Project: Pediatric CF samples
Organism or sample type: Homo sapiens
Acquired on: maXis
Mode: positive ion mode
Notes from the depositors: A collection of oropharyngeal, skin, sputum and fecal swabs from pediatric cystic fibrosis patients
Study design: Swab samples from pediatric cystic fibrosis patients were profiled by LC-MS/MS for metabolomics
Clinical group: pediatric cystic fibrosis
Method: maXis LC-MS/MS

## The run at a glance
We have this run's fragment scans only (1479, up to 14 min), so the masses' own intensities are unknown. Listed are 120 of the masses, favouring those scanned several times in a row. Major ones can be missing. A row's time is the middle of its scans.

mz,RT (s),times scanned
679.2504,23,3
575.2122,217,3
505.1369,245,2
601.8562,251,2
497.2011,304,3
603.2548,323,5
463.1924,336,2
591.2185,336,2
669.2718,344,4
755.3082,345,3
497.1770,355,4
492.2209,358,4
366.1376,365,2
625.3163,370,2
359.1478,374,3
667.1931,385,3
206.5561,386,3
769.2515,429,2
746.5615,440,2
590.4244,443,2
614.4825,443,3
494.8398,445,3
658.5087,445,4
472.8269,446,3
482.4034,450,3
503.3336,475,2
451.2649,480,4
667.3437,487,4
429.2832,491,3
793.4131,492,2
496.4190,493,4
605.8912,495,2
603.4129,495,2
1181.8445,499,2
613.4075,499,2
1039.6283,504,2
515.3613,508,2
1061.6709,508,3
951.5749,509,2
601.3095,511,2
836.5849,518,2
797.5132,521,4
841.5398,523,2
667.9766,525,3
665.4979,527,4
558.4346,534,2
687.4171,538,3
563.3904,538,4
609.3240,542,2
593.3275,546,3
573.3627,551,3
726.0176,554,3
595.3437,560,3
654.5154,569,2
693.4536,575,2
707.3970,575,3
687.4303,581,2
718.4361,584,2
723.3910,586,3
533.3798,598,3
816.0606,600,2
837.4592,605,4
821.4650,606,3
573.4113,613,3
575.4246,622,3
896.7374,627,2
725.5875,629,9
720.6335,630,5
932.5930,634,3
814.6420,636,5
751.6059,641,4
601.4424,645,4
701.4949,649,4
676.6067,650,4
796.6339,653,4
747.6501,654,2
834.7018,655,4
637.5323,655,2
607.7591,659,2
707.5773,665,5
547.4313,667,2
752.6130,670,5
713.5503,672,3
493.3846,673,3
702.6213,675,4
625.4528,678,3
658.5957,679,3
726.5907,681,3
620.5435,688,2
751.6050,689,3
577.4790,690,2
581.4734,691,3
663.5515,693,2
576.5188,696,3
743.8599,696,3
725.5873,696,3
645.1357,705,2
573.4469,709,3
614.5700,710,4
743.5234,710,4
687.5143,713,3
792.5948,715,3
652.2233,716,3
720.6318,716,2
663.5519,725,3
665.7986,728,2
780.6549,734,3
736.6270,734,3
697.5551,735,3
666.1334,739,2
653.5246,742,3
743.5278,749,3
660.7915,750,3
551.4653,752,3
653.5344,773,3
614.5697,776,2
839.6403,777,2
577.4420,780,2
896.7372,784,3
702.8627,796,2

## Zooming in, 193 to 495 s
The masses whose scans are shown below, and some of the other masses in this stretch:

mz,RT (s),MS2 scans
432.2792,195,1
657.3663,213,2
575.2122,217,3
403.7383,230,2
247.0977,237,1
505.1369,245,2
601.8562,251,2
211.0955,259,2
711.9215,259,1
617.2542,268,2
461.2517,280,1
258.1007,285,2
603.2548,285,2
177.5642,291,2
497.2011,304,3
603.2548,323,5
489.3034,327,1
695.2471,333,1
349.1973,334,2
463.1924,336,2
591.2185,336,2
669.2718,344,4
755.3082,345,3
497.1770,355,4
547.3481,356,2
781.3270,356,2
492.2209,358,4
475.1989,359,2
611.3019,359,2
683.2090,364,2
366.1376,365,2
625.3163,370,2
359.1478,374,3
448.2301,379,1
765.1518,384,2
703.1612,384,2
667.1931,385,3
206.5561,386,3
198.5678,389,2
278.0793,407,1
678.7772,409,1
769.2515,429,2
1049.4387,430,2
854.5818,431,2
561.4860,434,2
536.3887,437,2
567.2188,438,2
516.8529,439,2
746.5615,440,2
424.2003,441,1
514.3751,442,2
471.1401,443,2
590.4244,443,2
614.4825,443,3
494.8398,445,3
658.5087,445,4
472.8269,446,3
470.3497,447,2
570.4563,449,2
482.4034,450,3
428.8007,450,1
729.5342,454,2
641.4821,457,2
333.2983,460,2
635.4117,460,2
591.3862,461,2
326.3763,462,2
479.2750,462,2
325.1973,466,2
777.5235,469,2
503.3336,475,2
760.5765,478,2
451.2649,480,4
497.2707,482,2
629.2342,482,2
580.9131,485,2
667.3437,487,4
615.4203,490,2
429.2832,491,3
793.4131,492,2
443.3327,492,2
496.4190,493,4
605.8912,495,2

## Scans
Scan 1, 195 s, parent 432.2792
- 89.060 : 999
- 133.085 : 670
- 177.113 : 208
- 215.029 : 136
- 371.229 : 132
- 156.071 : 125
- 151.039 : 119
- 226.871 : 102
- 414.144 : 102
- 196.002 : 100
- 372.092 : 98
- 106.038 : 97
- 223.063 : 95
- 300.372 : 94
Best ion formula, uncertain: C18H42NO10+.
Annotated peaks: m/z 89.060 C4H9O2+; m/z 133.085 C6H13O3+; m/z 151.039 C8H7O3+

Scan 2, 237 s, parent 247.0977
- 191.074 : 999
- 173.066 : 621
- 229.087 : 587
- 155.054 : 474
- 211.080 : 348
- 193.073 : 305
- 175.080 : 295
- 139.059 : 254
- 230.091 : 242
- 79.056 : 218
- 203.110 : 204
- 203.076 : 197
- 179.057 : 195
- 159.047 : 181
Neutral losses: H2O to 229.087. No confident formula. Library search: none.

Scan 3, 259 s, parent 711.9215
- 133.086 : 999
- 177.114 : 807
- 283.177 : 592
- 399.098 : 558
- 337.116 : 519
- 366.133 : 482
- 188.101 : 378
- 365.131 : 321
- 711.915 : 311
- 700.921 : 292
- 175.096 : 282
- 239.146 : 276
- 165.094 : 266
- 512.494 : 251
Low-mass fragments fit 133.086 C6H13O3+. No confident formula. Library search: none.

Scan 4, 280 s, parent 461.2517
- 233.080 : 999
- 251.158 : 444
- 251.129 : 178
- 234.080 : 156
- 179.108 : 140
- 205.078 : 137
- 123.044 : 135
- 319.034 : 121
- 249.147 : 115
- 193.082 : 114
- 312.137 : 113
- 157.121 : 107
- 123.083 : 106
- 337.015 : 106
Best ion formula, uncertain: C24H38NaO7+. This scan alone may not settle the call.
Annotated peaks: m/z 123.044 C7H7O2+; m/z 157.121 C9H17O2+; m/z 193.082 C9H14NaO3+; m/z 233.080 C13H13O4+; m/z 249.147 C15H21O3+

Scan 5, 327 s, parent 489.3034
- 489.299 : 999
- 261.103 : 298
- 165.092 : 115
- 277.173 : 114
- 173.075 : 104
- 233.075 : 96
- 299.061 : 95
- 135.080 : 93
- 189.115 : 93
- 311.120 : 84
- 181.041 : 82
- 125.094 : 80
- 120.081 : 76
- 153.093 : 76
Low-mass fragments fit 135.080 C9H11O+. No confident formula. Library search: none.

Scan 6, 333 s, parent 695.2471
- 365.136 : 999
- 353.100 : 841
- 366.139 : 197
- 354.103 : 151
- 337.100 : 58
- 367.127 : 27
Candidate ion formulas, none certain: C28H43N2O18+, score 0.19. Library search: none.

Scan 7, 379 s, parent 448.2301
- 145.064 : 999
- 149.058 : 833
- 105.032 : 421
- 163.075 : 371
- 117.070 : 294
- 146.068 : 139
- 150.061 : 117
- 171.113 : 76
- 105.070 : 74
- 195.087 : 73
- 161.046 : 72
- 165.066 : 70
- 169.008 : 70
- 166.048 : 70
Low-mass fragments fit 117.070 C9H9+, 105.070 C8H9+. No confident formula. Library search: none.

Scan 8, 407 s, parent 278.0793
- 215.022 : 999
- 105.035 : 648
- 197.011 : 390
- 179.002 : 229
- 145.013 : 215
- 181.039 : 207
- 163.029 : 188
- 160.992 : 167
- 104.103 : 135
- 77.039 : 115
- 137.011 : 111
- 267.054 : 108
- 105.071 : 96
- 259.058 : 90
Low-mass fragments fit 145.013 C5H5O5+. No confident formula. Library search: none.

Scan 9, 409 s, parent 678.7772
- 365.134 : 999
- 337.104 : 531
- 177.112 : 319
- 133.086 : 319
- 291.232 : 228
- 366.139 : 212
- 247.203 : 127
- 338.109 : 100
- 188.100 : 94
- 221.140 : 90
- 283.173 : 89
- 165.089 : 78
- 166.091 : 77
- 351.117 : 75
Low-mass fragments fit 133.086 C6H13O3+. No confident formula. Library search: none.

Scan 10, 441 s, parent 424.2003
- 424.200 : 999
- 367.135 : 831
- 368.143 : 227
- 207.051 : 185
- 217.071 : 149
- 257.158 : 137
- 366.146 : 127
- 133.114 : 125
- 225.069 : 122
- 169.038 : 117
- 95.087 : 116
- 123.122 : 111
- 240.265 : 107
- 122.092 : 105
Best ion formula, uncertain: C20H32NaO8+. What was isolated is the M+1 isotope of that ion.

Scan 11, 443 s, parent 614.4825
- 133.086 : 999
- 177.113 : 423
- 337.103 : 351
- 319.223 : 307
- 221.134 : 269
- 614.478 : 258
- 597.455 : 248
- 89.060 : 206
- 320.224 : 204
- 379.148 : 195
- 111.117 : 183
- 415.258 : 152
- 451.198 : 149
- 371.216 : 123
Best ion formula, uncertain: C31H68NO10+. This scan alone may not settle the call.

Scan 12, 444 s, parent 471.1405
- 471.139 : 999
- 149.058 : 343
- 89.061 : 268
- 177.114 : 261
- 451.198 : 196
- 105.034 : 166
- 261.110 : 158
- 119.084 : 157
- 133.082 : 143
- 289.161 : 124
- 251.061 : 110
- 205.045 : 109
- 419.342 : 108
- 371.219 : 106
Best ion formula, uncertain: C23H28KO8+. This scan alone may not settle the call.

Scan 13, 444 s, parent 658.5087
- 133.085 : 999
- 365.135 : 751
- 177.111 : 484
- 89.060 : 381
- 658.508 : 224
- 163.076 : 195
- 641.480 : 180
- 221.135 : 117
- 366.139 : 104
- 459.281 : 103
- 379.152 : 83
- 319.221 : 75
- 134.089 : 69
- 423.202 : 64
Best ion formula, uncertain: C33H72NO11+. This scan alone may not settle the call.

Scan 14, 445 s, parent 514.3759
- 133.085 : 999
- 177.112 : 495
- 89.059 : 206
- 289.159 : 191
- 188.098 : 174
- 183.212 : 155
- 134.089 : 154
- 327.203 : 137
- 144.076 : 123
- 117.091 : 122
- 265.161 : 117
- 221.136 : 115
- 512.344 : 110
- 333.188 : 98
Low-mass fragments fit 144.076 C5H10N3O2+, 117.091 C6H13O2+, 89.059 C4H9O2+. No confident formula. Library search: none.

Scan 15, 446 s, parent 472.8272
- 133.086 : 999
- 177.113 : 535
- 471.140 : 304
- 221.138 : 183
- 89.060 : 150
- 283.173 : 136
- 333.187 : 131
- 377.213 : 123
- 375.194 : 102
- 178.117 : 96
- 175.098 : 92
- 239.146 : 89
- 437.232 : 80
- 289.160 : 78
Low-mass fragments fit 133.086 C6H13O3+, 89.060 C4H9O2+. No confident formula. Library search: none.

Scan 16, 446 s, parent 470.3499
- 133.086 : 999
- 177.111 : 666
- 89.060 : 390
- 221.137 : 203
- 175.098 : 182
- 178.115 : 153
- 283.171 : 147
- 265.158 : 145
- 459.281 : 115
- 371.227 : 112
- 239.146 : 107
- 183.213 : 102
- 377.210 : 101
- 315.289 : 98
Low-mass fragments fit 133.086 C6H13O3+, 89.060 C4H9O2+. No confident formula. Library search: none.

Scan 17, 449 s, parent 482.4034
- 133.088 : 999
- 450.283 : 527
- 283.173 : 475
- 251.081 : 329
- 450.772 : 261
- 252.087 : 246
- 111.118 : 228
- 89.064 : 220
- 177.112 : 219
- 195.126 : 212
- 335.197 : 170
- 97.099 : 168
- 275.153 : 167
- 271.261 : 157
Composition C25H56NO7+; not identified further. This scan alone may not settle the call. Much of the strong signal is not assigned to this ion.

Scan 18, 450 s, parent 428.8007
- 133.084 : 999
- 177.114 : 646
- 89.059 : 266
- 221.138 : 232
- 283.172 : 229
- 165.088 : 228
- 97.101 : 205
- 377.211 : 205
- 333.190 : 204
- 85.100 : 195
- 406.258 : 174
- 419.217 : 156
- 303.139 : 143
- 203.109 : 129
Low-mass fragments fit 97.101 C7H13+, 89.059 C4H9O2+. No confident formula. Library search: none.

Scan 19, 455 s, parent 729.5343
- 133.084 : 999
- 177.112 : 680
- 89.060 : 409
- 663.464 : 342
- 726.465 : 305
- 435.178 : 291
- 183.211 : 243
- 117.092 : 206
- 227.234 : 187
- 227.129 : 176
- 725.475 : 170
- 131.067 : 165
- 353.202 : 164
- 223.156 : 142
C37H77O13+; most likely C37H76O13 as [M+H]+. No structure assigned. Much of the strong signal is not assigned to this ion.

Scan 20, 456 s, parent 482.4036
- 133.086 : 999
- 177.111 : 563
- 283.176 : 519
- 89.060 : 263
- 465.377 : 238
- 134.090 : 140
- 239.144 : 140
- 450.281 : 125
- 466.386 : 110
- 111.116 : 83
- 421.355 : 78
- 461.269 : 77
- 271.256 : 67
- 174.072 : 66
C25H56NO7+; most likely C25H52O7 as [M+NH4]+. No structure assigned. This scan alone may not settle the call.
Annotated peaks: m/z 111.116 C8H15+; m/z 283.176 C12H27O7+; m/z 465.377 C25H53O7+ loss of NH3

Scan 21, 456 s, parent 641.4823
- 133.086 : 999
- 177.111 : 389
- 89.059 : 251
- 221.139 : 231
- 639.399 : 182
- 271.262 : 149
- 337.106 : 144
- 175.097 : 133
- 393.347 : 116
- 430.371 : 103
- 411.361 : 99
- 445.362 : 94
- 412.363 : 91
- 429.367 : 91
C33H69O11+; most likely C33H68O11 as [M+H]+. No structure assigned.
Annotated peaks: m/z 89.059 C4H9O2+; m/z 133.086 C6H13O3+; m/z 175.097 C8H15O4+; m/z 177.111 C8H17O4+; m/z 271.262 C17H35O2+
Ranked candidates for C33H68O11 [M+H]+: C13-Alcohol-10-ethoxylate, CCCCCCCCCCCCCOCCOCCOCCOCCOCCOCCOCCOCCOCCOCCO 29%; not listed 71%

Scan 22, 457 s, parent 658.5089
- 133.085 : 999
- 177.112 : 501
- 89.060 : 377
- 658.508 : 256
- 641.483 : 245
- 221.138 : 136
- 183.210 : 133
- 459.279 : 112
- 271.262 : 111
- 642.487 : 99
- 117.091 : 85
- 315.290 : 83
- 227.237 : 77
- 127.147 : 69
C33H72NO11+; most likely C33H68O11 as [M+NH4]+. No structure assigned.
Annotated peaks: m/z 89.060 C4H9O2+; m/z 117.091 C6H13O2+; m/z 127.147 C9H19+; m/z 133.085 C6H13O3+; m/z 177.112 C8H17O4+; m/z 183.210 C13H27+; m/z 221.138 C10H21O5+; m/z 227.237 C15H31O+; m/z 271.262 C17H35O2+; m/z 315.290 C19H39O3+; m/z 459.279 C20H43O11+; m/z 641.483 C33H69O11+ loss of NH3; m/z 658.508 C33H72NO11+ (precursor)
Ranked candidates for C33H68O11 [M+NH4]+: C13-Alcohol-10-ethoxylate, CCCCCCCCCCCCCOCCOCCOCCOCCOCCOCCOCCOCCOCCOCCO 26%; CC(C)CCCCCCCCCCOCCOCCOCCOCCOCCOCCOCCOCCOCCOCCO 9%; not listed 65%

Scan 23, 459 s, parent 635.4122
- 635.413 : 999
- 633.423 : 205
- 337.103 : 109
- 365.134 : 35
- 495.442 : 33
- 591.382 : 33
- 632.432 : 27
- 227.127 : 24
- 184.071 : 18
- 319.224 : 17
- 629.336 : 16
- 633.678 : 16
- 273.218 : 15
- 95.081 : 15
No confident formula. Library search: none.

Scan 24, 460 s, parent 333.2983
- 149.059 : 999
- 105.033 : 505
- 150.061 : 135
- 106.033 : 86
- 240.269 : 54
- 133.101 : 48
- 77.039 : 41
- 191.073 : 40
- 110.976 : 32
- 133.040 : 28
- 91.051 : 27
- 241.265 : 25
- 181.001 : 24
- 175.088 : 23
Best ion formula, uncertain: C19H41O4+. This scan alone may not settle the call.

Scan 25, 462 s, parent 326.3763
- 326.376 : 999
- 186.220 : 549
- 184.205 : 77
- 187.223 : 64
[M]+ of C22H48N; probably Didecyl-dimethylammonium, CCCCCCCCCC[N+](C)(C)CCCCCCCCCC or a near isomer. Likely class: Organonitrogen compounds. This scan alone may not settle the call.
Annotated peaks: m/z 184.205 C12H26N+; m/z 186.220 C12H28N+; m/z 326.376 C22H48N+ (precursor)
Ranked candidates for C22H48N [M]+: Didecyl-dimethylammonium, CCCCCCCCCC[N+](C)(C)CCCCCCCCCC 36%; not listed 64%

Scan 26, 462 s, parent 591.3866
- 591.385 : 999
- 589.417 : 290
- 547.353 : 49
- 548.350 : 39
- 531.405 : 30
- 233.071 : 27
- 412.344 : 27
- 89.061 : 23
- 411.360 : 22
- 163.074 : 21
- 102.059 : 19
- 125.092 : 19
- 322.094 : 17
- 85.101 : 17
Low-mass fragments fit 85.101 C6H13+. No confident formula. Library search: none.

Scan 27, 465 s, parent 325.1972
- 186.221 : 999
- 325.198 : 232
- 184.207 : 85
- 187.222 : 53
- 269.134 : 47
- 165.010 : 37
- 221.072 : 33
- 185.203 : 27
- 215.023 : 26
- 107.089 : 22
Best ion formula, uncertain: C16H30NaO5+. Another ion of the same compound would help confirm this. Much of the strong signal is not assigned to this ion.

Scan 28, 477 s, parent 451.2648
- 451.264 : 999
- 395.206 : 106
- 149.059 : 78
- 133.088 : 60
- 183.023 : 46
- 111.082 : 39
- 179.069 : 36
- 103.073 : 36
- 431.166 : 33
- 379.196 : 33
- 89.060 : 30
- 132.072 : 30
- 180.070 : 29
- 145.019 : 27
Low-mass fragments fit 89.060 C4H9O2+. No confident formula. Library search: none.

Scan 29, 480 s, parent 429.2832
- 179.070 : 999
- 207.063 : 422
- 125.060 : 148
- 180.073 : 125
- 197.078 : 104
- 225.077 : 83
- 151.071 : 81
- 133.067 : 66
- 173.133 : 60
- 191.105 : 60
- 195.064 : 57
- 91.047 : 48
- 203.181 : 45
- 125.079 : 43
C23H41O7+; most likely C23H40O7 as [M+H]+. No structure assigned. This scan alone may not settle the call.
Annotated peaks: m/z 173.133 C13H17+; m/z 179.070 C10H11O3+; m/z 191.105 C12H15O2+

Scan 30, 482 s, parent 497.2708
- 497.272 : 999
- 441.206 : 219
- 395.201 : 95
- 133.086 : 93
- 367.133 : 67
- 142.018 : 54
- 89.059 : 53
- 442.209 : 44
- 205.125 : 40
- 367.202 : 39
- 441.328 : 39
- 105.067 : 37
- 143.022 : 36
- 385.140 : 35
Best ion formula, uncertain: C24H42NaO9+.
Annotated peaks: m/z 89.059 C4H9O2+; m/z 133.086 C6H13O3+; m/z 367.133 C16H24NaO8+; m/z 395.201 C19H32NaO7+; m/z 441.206 C20H34NaO9+ loss of C4H8; m/z 497.272 C24H42NaO9+ (precursor)

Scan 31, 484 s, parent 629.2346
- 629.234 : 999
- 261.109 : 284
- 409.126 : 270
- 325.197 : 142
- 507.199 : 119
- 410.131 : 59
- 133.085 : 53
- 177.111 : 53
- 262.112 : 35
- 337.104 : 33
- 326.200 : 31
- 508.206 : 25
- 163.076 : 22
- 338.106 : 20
Best ion formula, uncertain: C34H38NaO10+.
Annotated peaks: m/z 261.109 C13H18NaO4+; m/z 337.104 C18H18NaO5+; m/z 629.234 C34H38NaO10+ (precursor)

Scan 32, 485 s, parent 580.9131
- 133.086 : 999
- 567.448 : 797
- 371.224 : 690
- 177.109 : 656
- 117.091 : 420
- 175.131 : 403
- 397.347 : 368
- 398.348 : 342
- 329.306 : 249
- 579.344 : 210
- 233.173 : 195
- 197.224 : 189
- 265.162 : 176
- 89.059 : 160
Low-mass fragments fit 133.086 C6H13O3+, 117.091 C6H13O2+, 89.059 C4H9O2+. No confident formula. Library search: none.

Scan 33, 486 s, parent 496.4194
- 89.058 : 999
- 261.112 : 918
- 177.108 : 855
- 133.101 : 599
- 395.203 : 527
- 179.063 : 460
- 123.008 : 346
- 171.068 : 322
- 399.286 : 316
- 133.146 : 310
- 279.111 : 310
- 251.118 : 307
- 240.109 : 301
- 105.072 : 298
Best ion formula, uncertain: C26H58NO7+. This scan alone may not settle the call. Much of the strong signal is not assigned to this ion.

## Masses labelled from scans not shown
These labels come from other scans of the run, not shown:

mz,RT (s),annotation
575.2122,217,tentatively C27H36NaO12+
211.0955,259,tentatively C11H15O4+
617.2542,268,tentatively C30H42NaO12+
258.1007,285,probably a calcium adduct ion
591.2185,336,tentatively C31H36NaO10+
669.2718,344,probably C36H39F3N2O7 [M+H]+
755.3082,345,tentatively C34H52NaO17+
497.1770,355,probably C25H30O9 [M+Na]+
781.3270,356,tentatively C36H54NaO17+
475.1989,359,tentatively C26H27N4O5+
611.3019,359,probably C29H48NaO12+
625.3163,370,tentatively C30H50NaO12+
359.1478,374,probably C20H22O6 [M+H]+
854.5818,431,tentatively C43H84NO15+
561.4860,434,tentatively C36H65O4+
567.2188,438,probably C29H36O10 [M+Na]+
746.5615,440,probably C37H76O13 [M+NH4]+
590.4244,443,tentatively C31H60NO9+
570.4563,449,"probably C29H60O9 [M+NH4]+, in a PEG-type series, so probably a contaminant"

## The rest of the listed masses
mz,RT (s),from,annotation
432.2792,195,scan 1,tentatively C18H42NO10+
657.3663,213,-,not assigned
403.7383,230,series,"probably a PEG-type polymer or detergent, in a series 44.026 Da apart in neutral mass"
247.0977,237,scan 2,not assigned
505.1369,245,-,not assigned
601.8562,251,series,"probably a PEG-type polymer or detergent, in a series 44.026 Da apart in neutral mass"
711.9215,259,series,"probably a PEG-type polymer or detergent, in a series 44.026 Da apart in neutral mass"
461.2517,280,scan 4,tentatively C24H38NaO7+
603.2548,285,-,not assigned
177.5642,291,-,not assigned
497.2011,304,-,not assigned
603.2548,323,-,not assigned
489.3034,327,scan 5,not assigned
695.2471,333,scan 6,not assigned
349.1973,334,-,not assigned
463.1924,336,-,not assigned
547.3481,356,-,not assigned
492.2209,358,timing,probably [M+NH4]+ of the molecule that gives 497.1770 (C25H30O9)
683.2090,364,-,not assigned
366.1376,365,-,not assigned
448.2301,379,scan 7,not assigned
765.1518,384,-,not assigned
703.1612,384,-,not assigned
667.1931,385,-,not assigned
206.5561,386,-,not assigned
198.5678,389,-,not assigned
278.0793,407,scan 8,not assigned
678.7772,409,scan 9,not assigned
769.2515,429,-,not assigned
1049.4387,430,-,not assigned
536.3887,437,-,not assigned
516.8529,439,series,"probably a PEG-type polymer or detergent, in a series 44.026 Da apart in neutral mass"
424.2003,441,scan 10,perhaps an isotope peak of C20H32NaO8+
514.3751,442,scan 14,not assigned
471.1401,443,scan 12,tentatively C23H28KO8+
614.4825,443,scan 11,"tentatively C31H68NO10+, in a PEG-type series, so probably a contaminant"
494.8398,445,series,"probably a PEG-type polymer or detergent, in a series 44.026 Da apart in neutral mass"
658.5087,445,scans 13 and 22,"probably C33H68O11 [M+NH4]+, in a PEG-type series, so probably a contaminant"
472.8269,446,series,"probably a PEG-type polymer or detergent, in a series 44.026 Da apart in neutral mass"
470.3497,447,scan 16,not assigned
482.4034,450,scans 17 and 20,"probably C25H52O7 [M+NH4]+, in a PEG-type series, so probably a contaminant"
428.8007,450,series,"probably a PEG-type polymer or detergent, in a series 44.026 Da apart in neutral mass"
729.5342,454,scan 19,probably C37H76O13 [M+H]+ (the spectrum may be mixed)
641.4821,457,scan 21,probably C33H68O11 [M+H]+
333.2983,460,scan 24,tentatively C19H41O4+
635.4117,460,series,"probably a PEG-type polymer or detergent, in a series 44.026 Da apart in neutral mass"
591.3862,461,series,"probably a PEG-type polymer or detergent, in a series 44.026 Da apart in neutral mass"
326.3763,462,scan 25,"likely Didecyl-dimethylammonium or an isomer, C22H48N [M]+, usually a lab contaminant"
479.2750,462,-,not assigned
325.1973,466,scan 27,tentatively C16H30NaO5+ (the spectrum may be mixed)
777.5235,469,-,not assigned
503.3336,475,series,"probably a PEG-type polymer or detergent, in a series 44.026 Da apart in neutral mass"
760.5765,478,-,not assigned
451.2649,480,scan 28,not assigned
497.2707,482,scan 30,tentatively C24H42NaO9+
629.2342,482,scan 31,tentatively C34H38NaO10+
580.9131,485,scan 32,not assigned
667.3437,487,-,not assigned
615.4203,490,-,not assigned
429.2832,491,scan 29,probably C23H40O7 [M+H]+
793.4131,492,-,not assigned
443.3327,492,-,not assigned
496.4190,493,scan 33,tentatively C26H58NO7+ (the spectrum may be mixed)
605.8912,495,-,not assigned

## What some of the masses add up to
- At 355 s, 2 masses probably come from one molecule, C25H30O9: 497.1770 [M+Na]+ and 492.2209 [M+NH4]+.